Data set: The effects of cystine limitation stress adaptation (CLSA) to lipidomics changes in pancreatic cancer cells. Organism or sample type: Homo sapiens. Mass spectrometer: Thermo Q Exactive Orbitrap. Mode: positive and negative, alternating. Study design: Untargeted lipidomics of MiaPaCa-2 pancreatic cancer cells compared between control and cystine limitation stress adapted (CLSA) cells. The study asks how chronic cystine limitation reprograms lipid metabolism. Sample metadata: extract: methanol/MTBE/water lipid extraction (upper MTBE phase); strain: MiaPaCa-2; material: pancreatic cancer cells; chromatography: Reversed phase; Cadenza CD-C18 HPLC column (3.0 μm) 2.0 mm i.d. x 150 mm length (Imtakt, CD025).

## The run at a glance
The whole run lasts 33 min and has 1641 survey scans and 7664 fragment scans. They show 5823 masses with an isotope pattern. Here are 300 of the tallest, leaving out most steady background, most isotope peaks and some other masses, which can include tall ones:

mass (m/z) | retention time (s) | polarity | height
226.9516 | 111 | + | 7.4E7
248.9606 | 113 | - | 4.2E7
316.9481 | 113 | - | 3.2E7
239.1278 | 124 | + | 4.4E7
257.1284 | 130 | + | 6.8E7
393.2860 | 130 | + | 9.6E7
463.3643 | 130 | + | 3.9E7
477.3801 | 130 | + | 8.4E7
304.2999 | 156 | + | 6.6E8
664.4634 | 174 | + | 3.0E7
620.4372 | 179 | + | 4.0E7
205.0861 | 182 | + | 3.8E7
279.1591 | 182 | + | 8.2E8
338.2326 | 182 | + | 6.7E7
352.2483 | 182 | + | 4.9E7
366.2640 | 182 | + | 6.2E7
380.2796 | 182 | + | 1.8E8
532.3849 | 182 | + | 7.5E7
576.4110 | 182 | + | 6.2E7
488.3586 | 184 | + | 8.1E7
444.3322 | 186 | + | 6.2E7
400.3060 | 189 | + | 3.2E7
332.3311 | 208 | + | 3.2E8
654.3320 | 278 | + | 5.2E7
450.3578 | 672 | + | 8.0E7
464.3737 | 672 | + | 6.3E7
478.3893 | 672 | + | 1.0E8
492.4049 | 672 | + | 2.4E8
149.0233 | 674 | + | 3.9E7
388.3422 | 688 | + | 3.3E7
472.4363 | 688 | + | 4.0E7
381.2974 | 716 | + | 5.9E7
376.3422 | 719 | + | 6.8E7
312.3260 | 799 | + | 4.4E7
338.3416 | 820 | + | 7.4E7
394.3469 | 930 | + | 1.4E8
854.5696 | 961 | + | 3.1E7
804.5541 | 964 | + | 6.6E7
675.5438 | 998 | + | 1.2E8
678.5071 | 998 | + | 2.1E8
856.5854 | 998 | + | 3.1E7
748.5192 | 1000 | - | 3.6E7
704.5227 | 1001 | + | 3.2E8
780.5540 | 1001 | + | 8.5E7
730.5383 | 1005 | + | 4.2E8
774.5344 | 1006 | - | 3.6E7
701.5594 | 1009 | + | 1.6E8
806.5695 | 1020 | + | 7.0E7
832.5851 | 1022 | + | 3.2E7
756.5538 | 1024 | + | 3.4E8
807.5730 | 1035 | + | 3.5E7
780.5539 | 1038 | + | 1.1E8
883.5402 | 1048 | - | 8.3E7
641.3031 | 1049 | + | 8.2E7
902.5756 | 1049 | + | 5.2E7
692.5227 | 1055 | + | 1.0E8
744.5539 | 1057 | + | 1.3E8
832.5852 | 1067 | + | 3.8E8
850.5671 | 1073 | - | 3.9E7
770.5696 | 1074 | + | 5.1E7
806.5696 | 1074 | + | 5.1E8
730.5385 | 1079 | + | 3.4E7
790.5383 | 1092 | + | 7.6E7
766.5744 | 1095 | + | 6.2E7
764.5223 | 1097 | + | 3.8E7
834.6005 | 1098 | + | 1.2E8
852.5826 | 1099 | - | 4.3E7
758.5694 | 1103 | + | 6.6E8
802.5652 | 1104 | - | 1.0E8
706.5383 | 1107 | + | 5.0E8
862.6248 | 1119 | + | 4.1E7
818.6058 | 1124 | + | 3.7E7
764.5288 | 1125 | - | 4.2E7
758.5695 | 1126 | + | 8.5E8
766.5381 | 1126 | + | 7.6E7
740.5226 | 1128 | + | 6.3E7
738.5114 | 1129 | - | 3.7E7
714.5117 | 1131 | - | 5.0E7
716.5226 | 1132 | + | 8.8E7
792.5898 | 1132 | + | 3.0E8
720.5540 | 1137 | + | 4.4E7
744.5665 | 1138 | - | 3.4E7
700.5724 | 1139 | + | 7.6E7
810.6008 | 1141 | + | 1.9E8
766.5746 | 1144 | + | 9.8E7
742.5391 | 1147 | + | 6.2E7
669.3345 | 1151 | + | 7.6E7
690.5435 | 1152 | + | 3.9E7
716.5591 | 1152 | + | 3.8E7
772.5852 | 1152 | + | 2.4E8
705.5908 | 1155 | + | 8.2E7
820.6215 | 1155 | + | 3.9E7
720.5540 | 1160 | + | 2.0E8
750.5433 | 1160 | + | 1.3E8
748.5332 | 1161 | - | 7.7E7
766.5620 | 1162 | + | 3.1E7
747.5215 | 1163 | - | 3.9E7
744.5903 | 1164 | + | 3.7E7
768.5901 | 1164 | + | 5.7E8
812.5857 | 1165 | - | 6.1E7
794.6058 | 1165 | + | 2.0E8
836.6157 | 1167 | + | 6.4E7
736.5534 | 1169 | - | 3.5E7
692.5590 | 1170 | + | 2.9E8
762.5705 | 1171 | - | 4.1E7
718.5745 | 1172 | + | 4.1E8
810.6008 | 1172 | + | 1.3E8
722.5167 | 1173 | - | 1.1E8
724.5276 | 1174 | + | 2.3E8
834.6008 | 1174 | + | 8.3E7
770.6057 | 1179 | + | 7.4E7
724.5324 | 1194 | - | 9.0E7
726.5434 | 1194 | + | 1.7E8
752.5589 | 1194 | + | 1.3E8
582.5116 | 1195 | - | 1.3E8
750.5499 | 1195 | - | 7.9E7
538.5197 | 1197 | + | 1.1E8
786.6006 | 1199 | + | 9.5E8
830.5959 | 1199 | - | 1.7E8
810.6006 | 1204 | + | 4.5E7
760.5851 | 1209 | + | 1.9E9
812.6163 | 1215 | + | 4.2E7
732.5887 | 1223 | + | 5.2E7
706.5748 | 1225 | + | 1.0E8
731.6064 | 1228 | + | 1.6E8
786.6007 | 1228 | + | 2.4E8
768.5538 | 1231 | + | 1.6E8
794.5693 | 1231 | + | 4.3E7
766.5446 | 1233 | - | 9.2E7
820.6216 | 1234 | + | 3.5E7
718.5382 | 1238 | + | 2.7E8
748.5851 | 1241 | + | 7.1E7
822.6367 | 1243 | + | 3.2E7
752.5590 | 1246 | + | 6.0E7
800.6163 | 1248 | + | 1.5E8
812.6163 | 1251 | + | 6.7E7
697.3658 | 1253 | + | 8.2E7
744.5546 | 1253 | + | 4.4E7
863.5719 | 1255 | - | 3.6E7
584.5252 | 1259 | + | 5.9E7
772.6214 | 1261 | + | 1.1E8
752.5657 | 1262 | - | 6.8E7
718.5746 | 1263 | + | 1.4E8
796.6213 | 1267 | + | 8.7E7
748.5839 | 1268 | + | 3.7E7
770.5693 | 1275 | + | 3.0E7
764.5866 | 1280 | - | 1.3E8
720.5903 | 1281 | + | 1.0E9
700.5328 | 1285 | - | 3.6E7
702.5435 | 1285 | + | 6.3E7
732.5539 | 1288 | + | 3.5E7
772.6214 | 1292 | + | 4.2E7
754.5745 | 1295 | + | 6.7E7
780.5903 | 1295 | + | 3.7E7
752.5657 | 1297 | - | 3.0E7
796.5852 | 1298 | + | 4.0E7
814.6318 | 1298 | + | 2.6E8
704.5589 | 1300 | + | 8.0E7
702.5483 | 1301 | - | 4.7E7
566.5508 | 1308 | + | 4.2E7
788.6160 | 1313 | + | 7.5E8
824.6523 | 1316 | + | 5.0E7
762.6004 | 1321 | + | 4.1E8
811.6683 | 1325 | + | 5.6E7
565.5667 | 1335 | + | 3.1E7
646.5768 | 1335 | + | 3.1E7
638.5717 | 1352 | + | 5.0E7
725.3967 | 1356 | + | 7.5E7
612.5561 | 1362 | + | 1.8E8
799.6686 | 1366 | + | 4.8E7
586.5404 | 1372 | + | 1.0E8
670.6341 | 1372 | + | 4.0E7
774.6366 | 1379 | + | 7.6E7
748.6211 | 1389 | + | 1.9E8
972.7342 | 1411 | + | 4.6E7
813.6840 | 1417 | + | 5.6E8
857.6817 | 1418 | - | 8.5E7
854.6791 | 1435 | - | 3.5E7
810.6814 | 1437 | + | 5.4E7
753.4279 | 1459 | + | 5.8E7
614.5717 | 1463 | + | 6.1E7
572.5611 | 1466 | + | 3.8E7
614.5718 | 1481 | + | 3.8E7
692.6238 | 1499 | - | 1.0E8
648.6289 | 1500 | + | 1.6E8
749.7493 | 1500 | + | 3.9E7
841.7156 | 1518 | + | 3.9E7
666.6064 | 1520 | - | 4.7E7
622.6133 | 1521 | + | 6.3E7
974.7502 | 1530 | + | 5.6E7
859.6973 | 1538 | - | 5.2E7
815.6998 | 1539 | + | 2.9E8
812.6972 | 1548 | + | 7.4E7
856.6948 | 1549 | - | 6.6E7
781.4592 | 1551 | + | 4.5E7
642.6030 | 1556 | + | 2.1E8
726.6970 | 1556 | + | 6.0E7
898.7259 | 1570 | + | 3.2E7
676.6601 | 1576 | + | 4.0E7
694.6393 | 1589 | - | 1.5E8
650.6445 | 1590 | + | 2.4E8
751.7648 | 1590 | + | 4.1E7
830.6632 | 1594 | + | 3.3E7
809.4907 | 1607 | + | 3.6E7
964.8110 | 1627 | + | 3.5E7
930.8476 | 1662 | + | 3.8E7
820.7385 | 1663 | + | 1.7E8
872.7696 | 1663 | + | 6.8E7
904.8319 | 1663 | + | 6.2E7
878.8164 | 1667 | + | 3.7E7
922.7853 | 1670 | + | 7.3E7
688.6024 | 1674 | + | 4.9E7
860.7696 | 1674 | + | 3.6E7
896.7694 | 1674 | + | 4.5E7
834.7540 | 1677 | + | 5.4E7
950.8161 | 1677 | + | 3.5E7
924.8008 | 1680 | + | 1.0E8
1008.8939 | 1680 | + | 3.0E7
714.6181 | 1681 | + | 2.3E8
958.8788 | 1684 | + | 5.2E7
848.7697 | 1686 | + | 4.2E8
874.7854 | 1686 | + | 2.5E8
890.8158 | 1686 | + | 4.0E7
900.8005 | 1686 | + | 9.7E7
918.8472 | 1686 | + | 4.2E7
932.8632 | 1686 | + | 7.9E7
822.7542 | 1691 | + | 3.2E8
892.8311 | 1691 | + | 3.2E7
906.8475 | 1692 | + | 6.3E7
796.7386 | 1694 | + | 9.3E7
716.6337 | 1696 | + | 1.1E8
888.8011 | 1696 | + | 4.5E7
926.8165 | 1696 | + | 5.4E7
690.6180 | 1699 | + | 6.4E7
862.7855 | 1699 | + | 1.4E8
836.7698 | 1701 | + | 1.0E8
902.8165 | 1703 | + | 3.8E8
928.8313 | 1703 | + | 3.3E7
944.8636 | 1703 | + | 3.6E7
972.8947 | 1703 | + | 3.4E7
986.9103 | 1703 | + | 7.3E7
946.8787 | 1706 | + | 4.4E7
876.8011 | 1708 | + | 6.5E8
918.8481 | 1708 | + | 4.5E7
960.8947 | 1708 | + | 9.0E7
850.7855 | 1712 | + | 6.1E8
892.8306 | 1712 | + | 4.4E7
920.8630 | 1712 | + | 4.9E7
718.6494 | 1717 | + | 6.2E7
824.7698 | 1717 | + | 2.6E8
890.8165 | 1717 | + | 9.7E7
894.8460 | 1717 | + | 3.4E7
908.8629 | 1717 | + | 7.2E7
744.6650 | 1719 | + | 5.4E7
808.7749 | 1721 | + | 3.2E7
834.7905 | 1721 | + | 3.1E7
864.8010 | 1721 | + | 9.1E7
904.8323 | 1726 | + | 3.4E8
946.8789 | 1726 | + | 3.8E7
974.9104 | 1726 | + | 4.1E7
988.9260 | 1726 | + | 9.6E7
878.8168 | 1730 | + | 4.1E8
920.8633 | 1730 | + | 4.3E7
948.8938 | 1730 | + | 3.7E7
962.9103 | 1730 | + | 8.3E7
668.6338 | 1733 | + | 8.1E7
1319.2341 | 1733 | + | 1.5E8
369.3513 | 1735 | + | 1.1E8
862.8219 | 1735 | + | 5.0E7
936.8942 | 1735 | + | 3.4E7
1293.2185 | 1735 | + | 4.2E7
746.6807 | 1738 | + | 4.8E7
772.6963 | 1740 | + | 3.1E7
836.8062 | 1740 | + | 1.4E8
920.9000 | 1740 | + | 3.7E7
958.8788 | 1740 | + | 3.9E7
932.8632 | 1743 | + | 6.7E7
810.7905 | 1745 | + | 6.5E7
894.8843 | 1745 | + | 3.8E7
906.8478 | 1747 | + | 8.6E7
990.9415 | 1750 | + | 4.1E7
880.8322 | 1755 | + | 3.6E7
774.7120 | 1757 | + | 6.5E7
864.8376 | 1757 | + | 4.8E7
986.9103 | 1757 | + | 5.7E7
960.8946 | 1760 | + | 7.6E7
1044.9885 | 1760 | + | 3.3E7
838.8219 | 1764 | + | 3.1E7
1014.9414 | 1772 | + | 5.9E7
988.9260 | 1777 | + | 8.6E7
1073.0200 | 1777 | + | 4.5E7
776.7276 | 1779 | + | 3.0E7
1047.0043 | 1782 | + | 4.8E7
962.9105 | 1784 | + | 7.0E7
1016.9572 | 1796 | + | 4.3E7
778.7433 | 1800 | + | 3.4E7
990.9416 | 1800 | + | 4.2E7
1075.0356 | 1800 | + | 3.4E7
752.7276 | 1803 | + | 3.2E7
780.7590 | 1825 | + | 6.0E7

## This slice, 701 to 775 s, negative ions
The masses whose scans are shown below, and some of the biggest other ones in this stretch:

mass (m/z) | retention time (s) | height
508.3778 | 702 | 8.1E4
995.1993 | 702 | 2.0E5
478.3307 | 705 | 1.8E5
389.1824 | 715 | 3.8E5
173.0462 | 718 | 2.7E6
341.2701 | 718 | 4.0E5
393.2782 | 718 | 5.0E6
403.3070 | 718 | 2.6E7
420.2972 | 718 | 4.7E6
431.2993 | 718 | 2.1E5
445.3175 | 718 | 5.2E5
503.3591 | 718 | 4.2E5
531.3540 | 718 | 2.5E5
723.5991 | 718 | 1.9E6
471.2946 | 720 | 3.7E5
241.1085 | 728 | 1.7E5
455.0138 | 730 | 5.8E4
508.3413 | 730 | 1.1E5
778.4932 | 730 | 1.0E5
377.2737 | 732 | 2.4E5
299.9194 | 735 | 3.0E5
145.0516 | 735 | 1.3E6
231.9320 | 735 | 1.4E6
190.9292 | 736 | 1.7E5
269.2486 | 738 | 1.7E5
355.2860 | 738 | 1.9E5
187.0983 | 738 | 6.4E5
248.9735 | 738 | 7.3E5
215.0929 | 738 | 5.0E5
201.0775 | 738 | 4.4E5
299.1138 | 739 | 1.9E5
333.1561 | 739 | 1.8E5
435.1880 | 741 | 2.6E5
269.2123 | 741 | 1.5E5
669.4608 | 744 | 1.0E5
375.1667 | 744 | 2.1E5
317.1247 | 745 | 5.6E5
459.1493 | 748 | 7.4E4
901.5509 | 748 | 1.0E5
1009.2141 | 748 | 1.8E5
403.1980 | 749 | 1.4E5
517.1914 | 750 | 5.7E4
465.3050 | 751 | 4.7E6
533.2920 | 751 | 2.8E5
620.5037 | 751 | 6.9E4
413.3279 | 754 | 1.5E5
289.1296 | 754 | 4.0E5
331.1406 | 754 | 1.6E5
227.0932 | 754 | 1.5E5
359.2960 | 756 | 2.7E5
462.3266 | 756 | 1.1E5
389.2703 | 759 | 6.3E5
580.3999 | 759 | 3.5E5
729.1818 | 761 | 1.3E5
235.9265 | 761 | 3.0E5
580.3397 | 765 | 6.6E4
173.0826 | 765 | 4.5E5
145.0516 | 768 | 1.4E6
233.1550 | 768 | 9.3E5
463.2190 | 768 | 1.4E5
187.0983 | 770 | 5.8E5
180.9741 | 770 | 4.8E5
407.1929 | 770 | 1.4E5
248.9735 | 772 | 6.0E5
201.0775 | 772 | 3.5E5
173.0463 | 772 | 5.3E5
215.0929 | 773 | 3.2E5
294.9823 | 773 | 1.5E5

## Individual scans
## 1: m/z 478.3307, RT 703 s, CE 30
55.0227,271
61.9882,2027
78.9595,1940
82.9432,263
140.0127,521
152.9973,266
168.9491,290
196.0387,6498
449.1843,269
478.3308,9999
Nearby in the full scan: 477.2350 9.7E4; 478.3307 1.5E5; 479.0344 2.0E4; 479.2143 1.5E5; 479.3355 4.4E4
The ion is C24H49NO6P-. Estimated probability 0.99. Class: Glycerophospholipids.
Annotated peaks:
78.9595 = O3P-
140.0127 = C2H7NO4P-
196.0387 = C5H11NO5P-
478.3308 = precursor

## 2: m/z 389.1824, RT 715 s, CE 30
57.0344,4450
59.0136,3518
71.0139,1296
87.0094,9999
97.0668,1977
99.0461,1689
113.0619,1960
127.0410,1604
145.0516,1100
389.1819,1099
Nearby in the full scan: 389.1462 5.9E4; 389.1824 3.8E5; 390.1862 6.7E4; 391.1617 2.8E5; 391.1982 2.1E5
The ion is C18H29O9-. Estimated probability 0.92.
Annotated peaks:
57.0344 = C3H5O-
59.0136 = C2H3O2-
71.0139 = C3H3O2-
87.0094 = C3H3O3-
97.0668 = C6H9O-
99.0461 = C5H7O2-
113.0619 = C6H9O2-
127.0410 = C6H7O3-
145.0516 = C6H9O4-
389.1819 = precursor

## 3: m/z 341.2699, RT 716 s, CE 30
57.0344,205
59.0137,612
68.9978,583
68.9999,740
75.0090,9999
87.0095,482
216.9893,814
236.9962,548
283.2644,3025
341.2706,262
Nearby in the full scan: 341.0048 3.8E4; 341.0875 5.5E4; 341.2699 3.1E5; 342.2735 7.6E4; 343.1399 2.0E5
Likely formula C20H38O4 ([M-H]-, ion C20H37O4-). Estimated probability 0.96.
Annotated peaks:
59.0137 = C2H3O2-
68.9978 = C3HO2-
75.0090 = C2H3O3-
87.0095 = C3H3O3-
283.2644 = C18H35O2- (C2H2O2 lost)
341.2706 = precursor
Possible structures for C20H38O4 [M-H]- (probability):
FAHFA 18:0/2:0, CCCCCCCCCCCCCCCCCC(=O)OCC(=O)O 9%
(2-hydroxyacetyl) octadecanoate, CCCCCCCCCCCCCCCCCC(=O)OC(=O)CO 4%
not listed 87%

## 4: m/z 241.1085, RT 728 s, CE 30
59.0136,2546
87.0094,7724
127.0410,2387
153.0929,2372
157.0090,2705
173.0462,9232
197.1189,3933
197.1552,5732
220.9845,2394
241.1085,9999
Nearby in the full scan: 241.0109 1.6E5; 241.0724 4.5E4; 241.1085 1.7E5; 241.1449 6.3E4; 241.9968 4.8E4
Tentative composition C12H17O5-. Another ion of the same compound would help confirm this. Estimated probability 0.53. The spectrum may be mixed.
Annotated peaks:
59.0136 = C2H3O2-
87.0094 = C3H3O3-
127.0410 = C6H7O3-
153.0929 = C9H13O2- (C3H4O3 lost)
173.0462 = C7H9O5- (C5H8 lost)
197.1189 = C11H17O3- (CO2 lost)
241.1085 = precursor

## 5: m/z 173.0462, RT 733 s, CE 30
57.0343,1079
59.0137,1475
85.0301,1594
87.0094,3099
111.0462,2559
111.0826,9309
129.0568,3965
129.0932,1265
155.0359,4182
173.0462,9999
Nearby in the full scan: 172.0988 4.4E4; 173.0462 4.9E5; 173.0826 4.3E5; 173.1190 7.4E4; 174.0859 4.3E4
The ion is C7H9O5-. Estimated probability 0.91. The spectrum may be mixed.
Annotated peaks:
57.0343 = C3H5O-
59.0137 = C2H3O2-
85.0301 = C4H5O2- (C3H4O3 lost)
87.0094 = C3H3O3- (C4H6O2 lost)
111.0462 = C6H7O2- (CH2O3 lost)
129.0568 = C6H9O3- (CO2 lost)
155.0359 = C7H7O4- (H2O lost)
173.0462 = precursor

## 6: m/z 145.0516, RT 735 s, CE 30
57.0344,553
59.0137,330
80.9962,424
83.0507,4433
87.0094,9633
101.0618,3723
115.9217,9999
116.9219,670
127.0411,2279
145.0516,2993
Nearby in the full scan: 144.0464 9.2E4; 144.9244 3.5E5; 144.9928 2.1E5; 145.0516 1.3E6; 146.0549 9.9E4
Tentative composition C6H9O4-. Estimated probability 0.90.
Annotated peaks:
57.0344 = C3H5O- (C3H4O3 lost)
83.0507 = C5H7O- (CH2O3 lost)
87.0094 = C3H3O3- (C3H6O lost)
101.0618 = C5H9O2- (CO2 lost)
127.0411 = C6H7O3- (H2O lost)
145.0516 = precursor

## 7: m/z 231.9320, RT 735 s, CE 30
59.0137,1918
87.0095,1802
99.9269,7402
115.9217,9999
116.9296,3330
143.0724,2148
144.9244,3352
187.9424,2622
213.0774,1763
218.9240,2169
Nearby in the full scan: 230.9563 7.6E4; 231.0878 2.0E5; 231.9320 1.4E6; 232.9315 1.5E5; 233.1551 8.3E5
Likely inorganic or metal-containing ion. Estimated probability 0.80.

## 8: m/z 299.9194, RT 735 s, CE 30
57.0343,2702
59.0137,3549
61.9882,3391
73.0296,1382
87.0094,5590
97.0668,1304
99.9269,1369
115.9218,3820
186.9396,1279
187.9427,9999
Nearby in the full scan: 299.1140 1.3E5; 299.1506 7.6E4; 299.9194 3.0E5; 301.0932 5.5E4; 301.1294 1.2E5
By mass alone: 87.0094 C3H3O3-, 73.0296 C3H5O2-, 59.0137 C2H3O2-, 57.0343 C3H5O-.

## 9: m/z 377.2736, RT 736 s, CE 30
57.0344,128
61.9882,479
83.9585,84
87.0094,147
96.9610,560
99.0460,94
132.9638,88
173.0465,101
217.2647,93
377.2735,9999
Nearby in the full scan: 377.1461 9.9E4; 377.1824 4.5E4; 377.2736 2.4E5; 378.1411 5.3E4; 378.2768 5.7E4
By mass alone: 99.0460 C5H7O2-, 87.0094 C3H3O3-, 57.0344 C3H5O-.

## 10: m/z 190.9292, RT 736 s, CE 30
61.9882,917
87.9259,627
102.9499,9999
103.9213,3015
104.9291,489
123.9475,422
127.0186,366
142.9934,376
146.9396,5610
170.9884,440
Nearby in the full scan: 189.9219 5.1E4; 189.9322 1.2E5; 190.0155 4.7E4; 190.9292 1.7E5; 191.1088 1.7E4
Likely inorganic or metal-containing ion. Estimated probability 0.80.

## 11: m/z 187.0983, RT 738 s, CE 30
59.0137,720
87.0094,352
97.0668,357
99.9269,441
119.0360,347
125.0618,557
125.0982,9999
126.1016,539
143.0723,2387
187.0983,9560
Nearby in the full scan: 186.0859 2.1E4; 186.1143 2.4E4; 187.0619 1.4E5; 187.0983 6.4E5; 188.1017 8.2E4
Tentative composition C9H15O4-. The call may need more than this one scan. Estimated probability 0.69.
Annotated peaks:
59.0137 = C2H3O2-
125.0618 = C7H9O2- (C2H6O2 lost)
125.0982 = C8H13O- (CH2O3 lost)
143.0723 = C7H11O3- (C2H4O lost)
187.0983 = precursor

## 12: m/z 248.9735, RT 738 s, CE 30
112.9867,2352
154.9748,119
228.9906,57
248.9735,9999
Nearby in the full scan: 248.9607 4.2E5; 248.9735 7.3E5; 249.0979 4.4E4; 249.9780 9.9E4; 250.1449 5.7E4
Likely inorganic or metal-containing ion. A better scan would help confirm this. Estimated probability 0.78.

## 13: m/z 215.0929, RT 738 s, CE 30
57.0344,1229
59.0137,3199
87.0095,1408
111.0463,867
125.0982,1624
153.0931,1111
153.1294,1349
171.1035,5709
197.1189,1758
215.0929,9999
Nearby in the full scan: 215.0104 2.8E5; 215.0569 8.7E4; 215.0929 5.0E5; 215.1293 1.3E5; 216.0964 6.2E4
Tentative composition C10H15O5-. Estimated probability 0.84. The spectrum may be mixed.
Annotated peaks:
57.0344 = C3H5O-
59.0137 = C2H3O2-
87.0095 = C3H3O3-
125.0982 = C8H13O- (C2H2O4 lost)
153.0931 = C9H13O2- (CH2O3 lost)
171.1035 = C9H15O3- (CO2 lost)
215.0929 = precursor

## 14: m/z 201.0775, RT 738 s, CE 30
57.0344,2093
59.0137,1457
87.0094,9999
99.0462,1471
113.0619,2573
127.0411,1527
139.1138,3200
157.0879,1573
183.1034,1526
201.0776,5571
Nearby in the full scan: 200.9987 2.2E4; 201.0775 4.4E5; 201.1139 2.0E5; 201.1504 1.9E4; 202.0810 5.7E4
Tentative composition C9H13O5-. Estimated probability 0.85.
Annotated peaks:
57.0344 = C3H5O-
59.0137 = C2H3O2-
87.0094 = C3H3O3-
99.0462 = C5H7O2-
113.0619 = C6H9O2- (C3H4O3 lost)
127.0411 = C6H7O3- (C3H6O2 lost)
157.0879 = C8H13O3- (CO2 lost)
201.0776 = precursor

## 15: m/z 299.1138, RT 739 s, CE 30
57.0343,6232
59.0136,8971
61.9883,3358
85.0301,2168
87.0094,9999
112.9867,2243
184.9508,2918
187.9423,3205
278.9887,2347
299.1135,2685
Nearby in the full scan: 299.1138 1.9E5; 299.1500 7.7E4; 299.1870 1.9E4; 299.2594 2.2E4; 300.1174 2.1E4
Tentative composition C14H19O7-. A better scan would help confirm this. Estimated probability 0.77.
Annotated peaks:
57.0343 = C3H5O-
59.0136 = C2H3O2-
85.0301 = C4H5O2-
87.0094 = C3H3O3-
299.1135 = precursor

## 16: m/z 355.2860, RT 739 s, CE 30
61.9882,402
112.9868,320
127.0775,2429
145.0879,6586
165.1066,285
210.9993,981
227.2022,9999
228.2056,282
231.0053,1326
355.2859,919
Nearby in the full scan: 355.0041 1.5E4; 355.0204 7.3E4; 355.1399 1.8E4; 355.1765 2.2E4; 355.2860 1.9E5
Ranked ion formulas (unconfirmed): C21H39O4- 0.90. If right, neutral C21H40O4, [M-H]-. Under C21H39O4-: assigned ions: 227.2022 C14H27O2-, 145.0879 C7H13O3-, 127.0775 C7H11O2-.

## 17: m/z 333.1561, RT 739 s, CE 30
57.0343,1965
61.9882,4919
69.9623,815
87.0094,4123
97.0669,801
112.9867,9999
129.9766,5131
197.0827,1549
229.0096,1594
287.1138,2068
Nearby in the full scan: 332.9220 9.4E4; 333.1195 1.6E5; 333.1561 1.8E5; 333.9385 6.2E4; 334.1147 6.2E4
Tentative composition C15H25O8-. The call may need more than this one scan. The spectrum may be mixed.

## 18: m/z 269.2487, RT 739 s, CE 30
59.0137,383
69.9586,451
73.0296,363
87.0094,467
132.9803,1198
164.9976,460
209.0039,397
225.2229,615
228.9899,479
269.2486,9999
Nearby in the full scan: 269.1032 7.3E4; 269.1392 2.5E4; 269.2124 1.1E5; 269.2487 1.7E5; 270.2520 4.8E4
Likely formula C17H34O2 ([M-H]-, ion C17H33O2-). The spectrum may be mixed.

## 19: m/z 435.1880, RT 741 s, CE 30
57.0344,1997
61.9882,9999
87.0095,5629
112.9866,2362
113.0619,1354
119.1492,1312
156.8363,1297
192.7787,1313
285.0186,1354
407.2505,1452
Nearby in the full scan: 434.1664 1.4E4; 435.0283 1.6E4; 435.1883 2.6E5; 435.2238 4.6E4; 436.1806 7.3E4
By mass alone: 87.0095 C3H3O3-, 57.0344 C3H5O-.

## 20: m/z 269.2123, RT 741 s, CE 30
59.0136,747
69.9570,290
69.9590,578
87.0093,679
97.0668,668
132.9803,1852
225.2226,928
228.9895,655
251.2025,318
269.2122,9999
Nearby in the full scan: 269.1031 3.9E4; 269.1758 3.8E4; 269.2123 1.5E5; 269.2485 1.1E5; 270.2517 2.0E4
Tentative composition C16H29O3-. The spectrum may be mixed.

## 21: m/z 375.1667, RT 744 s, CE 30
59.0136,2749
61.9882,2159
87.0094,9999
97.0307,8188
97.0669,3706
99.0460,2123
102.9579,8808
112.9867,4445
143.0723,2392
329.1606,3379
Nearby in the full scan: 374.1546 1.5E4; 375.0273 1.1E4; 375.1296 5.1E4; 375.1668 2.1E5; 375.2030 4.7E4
Neutral losses: CH2O2 to 329.1606. By mass alone: 99.0460 C5H7O2-, 87.0094 C3H3O3-, 59.0136 C2H3O2-.

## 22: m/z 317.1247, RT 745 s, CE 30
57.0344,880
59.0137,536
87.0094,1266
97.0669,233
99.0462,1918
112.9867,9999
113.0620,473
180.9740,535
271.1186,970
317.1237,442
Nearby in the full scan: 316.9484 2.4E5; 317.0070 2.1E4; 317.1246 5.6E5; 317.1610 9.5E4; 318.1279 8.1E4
Tentative composition C14H21O8-. The call may need more than this one scan.

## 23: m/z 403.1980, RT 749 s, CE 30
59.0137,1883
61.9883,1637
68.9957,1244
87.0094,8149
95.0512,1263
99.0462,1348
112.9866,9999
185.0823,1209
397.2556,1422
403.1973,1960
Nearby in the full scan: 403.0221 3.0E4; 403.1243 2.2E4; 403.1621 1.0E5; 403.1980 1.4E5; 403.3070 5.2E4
Tentative composition C19H31O9-. The call may need more than this one scan. The spectrum may be mixed.

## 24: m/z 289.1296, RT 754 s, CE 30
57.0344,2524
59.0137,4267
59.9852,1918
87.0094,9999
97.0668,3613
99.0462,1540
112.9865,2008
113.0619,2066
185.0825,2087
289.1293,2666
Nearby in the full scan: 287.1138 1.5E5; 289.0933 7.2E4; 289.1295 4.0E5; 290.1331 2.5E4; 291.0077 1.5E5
Tentative composition C13H21O7-. Estimated probability 0.72.
Annotated peaks:
57.0344 = C3H5O-
59.0137 = C2H3O2-
87.0094 = C3H3O3-
97.0668 = C6H9O-
99.0462 = C5H7O2-
113.0619 = C6H9O2-
185.0825 = C9H13O4-
289.1293 = precursor

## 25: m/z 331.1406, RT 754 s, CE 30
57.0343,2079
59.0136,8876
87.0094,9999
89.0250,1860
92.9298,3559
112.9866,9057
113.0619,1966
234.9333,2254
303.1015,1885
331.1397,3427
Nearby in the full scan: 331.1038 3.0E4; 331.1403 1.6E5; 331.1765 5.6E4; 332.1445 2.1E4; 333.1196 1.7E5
By mass alone: 89.0250 C3H5O3-, 87.0094 C3H3O3-, 59.0136 C2H3O2-, 57.0343 C3H5O-. Commonly read as 89.0250 (lactate), though other structures fit.

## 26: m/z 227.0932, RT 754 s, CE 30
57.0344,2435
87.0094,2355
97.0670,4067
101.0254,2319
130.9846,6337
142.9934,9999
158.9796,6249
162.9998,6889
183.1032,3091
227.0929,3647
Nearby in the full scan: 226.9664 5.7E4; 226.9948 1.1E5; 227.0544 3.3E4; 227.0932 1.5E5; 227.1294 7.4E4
Tentative composition C11H15O5-. Another ion of the same compound would help confirm this. The spectrum may be mixed.

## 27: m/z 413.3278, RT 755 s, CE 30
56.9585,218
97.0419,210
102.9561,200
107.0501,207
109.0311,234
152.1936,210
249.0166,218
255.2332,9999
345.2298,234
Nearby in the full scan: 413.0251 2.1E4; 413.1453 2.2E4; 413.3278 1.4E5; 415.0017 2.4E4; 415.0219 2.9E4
Tentative composition C24H45O5-. Estimated probability 0.82.
Annotated peaks:
255.2332 = C16H31O2-

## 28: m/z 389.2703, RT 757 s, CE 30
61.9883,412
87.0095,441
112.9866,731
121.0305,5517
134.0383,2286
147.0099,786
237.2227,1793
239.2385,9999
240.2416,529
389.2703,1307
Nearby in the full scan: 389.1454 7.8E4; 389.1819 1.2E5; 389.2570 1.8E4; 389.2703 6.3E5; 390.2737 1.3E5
[M-H]- of C24H38O4; a weak lead is 2-hexadecoxycarbonylbenzoic acid, CCCCCCCCCCCCCCCCOC(=O)c1ccccc1C(=O)O or something close to it. Estimated probability 0.52.
Annotated peaks:
87.0095 = C3H3O3-
121.0305 = C7H5O2-
134.0383 = C8H6O2-•
237.2227 = C16H29O-
239.2385 = C16H31O-
389.2703 = precursor
Possible structures for C24H38O4 [M-H]- (probability):
2-hexadecoxycarbonylbenzoic acid, CCCCCCCCCCCCCCCCOC(=O)c1ccccc1C(=O)O 28%
2-(14-methylpentadecoxycarbonyl)benzoic acid, CC(C)CCCCCCCCCCCCCOC(=O)c1ccccc1C(=O)O 14%
not listed 58%

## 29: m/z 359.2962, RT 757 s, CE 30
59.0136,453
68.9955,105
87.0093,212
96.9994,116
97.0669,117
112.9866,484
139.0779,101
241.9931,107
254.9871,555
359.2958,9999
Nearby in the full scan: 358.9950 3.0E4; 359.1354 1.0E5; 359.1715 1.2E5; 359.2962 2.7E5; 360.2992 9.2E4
By mass alone: 87.0093 C3H3O3-, 59.0136 C2H3O2-.

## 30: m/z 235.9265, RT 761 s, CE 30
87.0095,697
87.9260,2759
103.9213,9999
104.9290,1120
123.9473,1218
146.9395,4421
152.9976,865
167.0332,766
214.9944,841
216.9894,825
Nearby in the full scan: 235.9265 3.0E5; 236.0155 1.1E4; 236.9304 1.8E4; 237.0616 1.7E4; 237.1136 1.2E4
Likely inorganic or metal-containing ion. Estimated probability 0.80.

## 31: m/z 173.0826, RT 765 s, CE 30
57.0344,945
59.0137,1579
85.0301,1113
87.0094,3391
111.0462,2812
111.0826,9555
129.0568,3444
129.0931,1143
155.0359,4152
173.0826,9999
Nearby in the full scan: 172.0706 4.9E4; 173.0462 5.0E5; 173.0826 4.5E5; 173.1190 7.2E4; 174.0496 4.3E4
Likely formula C8H14O4 ([M-H]-, ion C8H13O4-). Estimated probability 0.90.
Annotated peaks:
57.0344 = C3H5O-
59.0137 = C2H3O2-
85.0301 = C4H5O2- (C4H8O2 lost)
87.0094 = C3H3O3- (C5H10O lost)
111.0462 = C6H7O2- (C2H6O2 lost)
111.0826 = C7H11O- (CH2O3 lost)
129.0568 = C6H9O3- (C2H4O lost)
129.0931 = C7H13O2- (CO2 lost)
173.0826 = precursor

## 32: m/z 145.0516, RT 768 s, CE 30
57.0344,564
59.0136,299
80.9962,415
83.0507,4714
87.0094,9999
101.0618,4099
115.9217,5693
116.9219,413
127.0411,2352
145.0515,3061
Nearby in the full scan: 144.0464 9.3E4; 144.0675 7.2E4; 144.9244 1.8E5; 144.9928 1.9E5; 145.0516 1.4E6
Tentative composition C6H9O4-. Estimated probability 0.90.
Annotated peaks:
57.0344 = C3H5O- (C3H4O3 lost)
83.0507 = C5H7O- (CH2O3 lost)
87.0094 = C3H3O3- (C3H6O lost)
101.0618 = C5H9O2- (CO2 lost)
127.0411 = C6H7O3- (H2O lost)
145.0515 = precursor

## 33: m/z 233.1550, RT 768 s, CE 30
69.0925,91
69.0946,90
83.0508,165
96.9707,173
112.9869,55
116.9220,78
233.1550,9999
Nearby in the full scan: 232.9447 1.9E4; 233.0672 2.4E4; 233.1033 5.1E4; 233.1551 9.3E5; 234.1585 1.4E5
Tentative composition C15H21O2-.

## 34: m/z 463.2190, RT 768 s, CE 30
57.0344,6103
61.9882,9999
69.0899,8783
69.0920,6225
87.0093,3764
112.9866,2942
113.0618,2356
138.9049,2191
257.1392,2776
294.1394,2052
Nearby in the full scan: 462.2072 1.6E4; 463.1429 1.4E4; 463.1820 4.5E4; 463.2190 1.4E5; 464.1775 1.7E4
By mass alone: 87.0093 C3H3O3-, 57.0344 C3H5O-.

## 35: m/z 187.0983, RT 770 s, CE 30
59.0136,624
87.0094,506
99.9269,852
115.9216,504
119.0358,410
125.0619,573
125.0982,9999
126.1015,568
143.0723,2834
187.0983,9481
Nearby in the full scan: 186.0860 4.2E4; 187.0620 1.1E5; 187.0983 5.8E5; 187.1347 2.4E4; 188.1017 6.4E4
Tentative composition C9H15O4-. The call may need more than this one scan. Estimated probability 0.71.
Annotated peaks:
59.0136 = C2H3O2-
87.0094 = C3H3O3-
119.0358 = C4H7O4- (C5H8 lost)
125.0619 = C7H9O2- (C2H6O2 lost)
125.0982 = C8H13O- (CH2O3 lost)
143.0723 = C7H11O3- (C2H4O lost)
187.0983 = precursor

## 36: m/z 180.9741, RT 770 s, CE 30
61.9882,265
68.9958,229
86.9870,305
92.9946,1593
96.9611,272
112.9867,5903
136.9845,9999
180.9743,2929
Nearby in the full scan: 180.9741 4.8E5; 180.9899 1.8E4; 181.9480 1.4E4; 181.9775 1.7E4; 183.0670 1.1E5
Likely inorganic or metal-containing ion. Estimated probability 0.80.

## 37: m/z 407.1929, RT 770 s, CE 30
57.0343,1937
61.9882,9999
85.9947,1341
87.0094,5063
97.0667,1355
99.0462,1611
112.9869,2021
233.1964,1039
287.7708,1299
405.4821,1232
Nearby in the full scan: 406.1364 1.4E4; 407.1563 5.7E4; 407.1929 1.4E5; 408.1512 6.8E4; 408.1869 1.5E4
By mass alone: 97.0667 C6H9O-, 87.0094 C3H3O3-, 57.0343 C3H5O-.

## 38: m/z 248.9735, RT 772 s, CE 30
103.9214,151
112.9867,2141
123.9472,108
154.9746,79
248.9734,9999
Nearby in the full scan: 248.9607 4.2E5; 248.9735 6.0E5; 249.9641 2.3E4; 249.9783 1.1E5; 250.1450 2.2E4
Likely inorganic or metal-containing ion. Estimated probability 0.65.

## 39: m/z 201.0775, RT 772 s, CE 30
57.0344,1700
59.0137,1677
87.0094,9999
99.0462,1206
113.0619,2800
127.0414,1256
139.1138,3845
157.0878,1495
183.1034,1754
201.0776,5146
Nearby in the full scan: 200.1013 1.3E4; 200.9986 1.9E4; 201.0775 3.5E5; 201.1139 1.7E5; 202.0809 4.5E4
Tentative composition C9H13O5-. Estimated probability 0.85.
Annotated peaks:
57.0344 = C3H5O-
59.0137 = C2H3O2-
87.0094 = C3H3O3-
99.0462 = C5H7O2-
113.0619 = C6H9O2- (C3H4O3 lost)
157.0878 = C8H13O3- (CO2 lost)
201.0776 = precursor

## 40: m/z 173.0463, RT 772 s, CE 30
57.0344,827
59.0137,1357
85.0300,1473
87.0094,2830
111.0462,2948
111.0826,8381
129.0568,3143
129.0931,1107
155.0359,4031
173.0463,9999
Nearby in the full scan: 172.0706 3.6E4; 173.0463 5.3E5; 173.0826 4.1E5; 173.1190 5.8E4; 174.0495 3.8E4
The ion is C7H9O5-. Estimated probability 0.91.
Annotated peaks:
57.0344 = C3H5O-
59.0137 = C2H3O2-
85.0300 = C4H5O2- (C3H4O3 lost)
87.0094 = C3H3O3- (C4H6O2 lost)
111.0462 = C6H7O2- (CH2O3 lost)
129.0568 = C6H9O3- (CO2 lost)
155.0359 = C7H7O4- (H2O lost)
173.0463 = precursor

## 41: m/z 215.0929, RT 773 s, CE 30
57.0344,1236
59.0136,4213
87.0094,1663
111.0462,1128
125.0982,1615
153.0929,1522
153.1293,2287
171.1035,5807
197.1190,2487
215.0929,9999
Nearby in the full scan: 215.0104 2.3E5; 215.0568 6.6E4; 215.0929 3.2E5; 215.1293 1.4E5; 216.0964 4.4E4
Tentative composition C10H15O5-. Estimated probability 0.84. The spectrum may be mixed.
Annotated peaks:
57.0344 = C3H5O-
59.0136 = C2H3O2-
87.0094 = C3H3O3-
111.0462 = C6H7O2-
125.0982 = C8H13O- (C2H2O4 lost)
153.0929 = C9H13O2- (CH2O3 lost)
171.1035 = C9H15O3- (CO2 lost)
215.0929 = precursor

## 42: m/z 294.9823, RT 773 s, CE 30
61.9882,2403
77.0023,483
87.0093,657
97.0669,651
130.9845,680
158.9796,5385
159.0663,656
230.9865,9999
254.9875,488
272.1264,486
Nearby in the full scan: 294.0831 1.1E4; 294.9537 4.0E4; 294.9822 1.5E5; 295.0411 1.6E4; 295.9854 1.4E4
Likely inorganic or metal-containing ion. Estimated probability 0.80.

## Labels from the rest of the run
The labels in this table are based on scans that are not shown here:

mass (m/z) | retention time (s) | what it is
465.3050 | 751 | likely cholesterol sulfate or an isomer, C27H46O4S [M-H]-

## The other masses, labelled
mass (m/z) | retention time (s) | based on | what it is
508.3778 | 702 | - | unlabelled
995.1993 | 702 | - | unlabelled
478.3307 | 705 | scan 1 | C24H49NO6P-
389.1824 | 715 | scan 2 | C18H29O9-
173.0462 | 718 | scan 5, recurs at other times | C7H9O5- (the spectrum may be mixed) (perhaps background, or a peak's tail)
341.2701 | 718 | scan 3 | probably C20H38O4 [M-H]-
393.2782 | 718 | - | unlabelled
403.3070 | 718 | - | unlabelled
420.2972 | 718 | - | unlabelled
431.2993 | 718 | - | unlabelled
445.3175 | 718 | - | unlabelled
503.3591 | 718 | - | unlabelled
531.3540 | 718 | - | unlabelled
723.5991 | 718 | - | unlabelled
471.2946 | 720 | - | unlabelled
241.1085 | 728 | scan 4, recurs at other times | tentatively C12H17O5- (the spectrum may be mixed) (perhaps background, or a peak's tail)
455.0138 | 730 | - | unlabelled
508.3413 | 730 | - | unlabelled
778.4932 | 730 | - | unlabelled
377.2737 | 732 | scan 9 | unlabelled
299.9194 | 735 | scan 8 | unlabelled
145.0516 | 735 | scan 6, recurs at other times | tentatively C6H9O4- (perhaps background, or a peak's tail)
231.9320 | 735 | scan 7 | probably an inorganic or metal-containing ion
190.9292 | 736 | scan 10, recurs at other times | probably an inorganic or metal-containing ion (perhaps background, or a peak's tail)
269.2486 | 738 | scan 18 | probably C17H34O2 [M-H]- (the spectrum may be mixed)
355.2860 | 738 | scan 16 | unlabelled
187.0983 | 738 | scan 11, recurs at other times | tentatively C9H15O4- (perhaps background, or a peak's tail)
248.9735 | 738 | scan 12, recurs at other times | probably an inorganic or metal-containing ion (perhaps background, or a peak's tail)
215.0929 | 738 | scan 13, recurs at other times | tentatively C10H15O5- (the spectrum may be mixed) (perhaps background, or a peak's tail)
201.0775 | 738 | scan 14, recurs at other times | tentatively C9H13O5- (perhaps background, or a peak's tail)
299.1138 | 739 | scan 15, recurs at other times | tentatively C14H19O7- (perhaps background, or a peak's tail)
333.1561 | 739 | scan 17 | tentatively C15H25O8- (the spectrum may be mixed)
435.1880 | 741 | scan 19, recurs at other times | unlabelled (perhaps background, or a peak's tail)
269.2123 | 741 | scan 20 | tentatively C16H29O3- (the spectrum may be mixed)
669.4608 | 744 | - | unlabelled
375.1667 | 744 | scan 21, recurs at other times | unlabelled (perhaps background, or a peak's tail)
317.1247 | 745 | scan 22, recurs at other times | tentatively C14H21O8- (perhaps background, or a peak's tail)
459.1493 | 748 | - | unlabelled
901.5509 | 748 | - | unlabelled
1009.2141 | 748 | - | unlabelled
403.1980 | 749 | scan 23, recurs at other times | tentatively C19H31O9- (the spectrum may be mixed) (perhaps background, or a peak's tail)
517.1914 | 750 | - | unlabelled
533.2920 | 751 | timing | probably [M-H+HCOONa]- of the molecule that gives 465.3050 (likely cholesterol sulfate or an isomer)
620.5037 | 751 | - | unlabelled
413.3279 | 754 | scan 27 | tentatively C24H45O5-
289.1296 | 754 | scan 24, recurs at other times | tentatively C13H21O7- (perhaps background, or a peak's tail)
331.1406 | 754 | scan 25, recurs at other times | unlabelled (perhaps background, or a peak's tail)
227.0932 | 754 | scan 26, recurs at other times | tentatively C11H15O5- (the spectrum may be mixed) (perhaps background, or a peak's tail)
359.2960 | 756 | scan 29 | unlabelled
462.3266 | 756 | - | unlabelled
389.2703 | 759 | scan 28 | tentatively 2-hexadecoxycarbonylbenzoic acid or an isomer, C24H38O4 [M-H]-, usually a lab contaminant
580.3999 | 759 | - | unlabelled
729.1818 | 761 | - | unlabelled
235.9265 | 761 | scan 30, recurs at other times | probably an inorganic or metal-containing ion (perhaps background, or a peak's tail)
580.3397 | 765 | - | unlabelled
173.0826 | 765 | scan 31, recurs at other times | probably C8H14O4 [M-H]- (perhaps background, or a peak's tail)
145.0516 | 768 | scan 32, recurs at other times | tentatively C6H9O4- (perhaps background, or a peak's tail)
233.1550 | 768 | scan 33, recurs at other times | tentatively C15H21O2- (perhaps background, or a peak's tail)
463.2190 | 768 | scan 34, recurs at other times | unlabelled (perhaps background, or a peak's tail)
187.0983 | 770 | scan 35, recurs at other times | tentatively C9H15O4- (perhaps background, or a peak's tail)
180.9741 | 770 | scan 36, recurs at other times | probably an inorganic or metal-containing ion (perhaps background, or a peak's tail)
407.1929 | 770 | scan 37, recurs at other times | unlabelled (perhaps background, or a peak's tail)
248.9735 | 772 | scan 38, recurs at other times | probably an inorganic or metal-containing ion (perhaps background, or a peak's tail)
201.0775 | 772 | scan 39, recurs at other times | tentatively C9H13O5- (perhaps background, or a peak's tail)
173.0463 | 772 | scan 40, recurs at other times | C7H9O5- (perhaps background, or a peak's tail)
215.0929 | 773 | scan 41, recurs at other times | tentatively C10H15O5- (the spectrum may be mixed) (perhaps background, or a peak's tail)
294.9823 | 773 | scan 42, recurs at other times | probably an inorganic or metal-containing ion (perhaps background, or a peak's tail)

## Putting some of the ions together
- At 751 s, 2 masses probably come from one molecule, likely cholesterol sulfate or an isomer (C27H46O4S): 465.3050 [M-H]- and 533.2920 [M-H+HCOONa]-.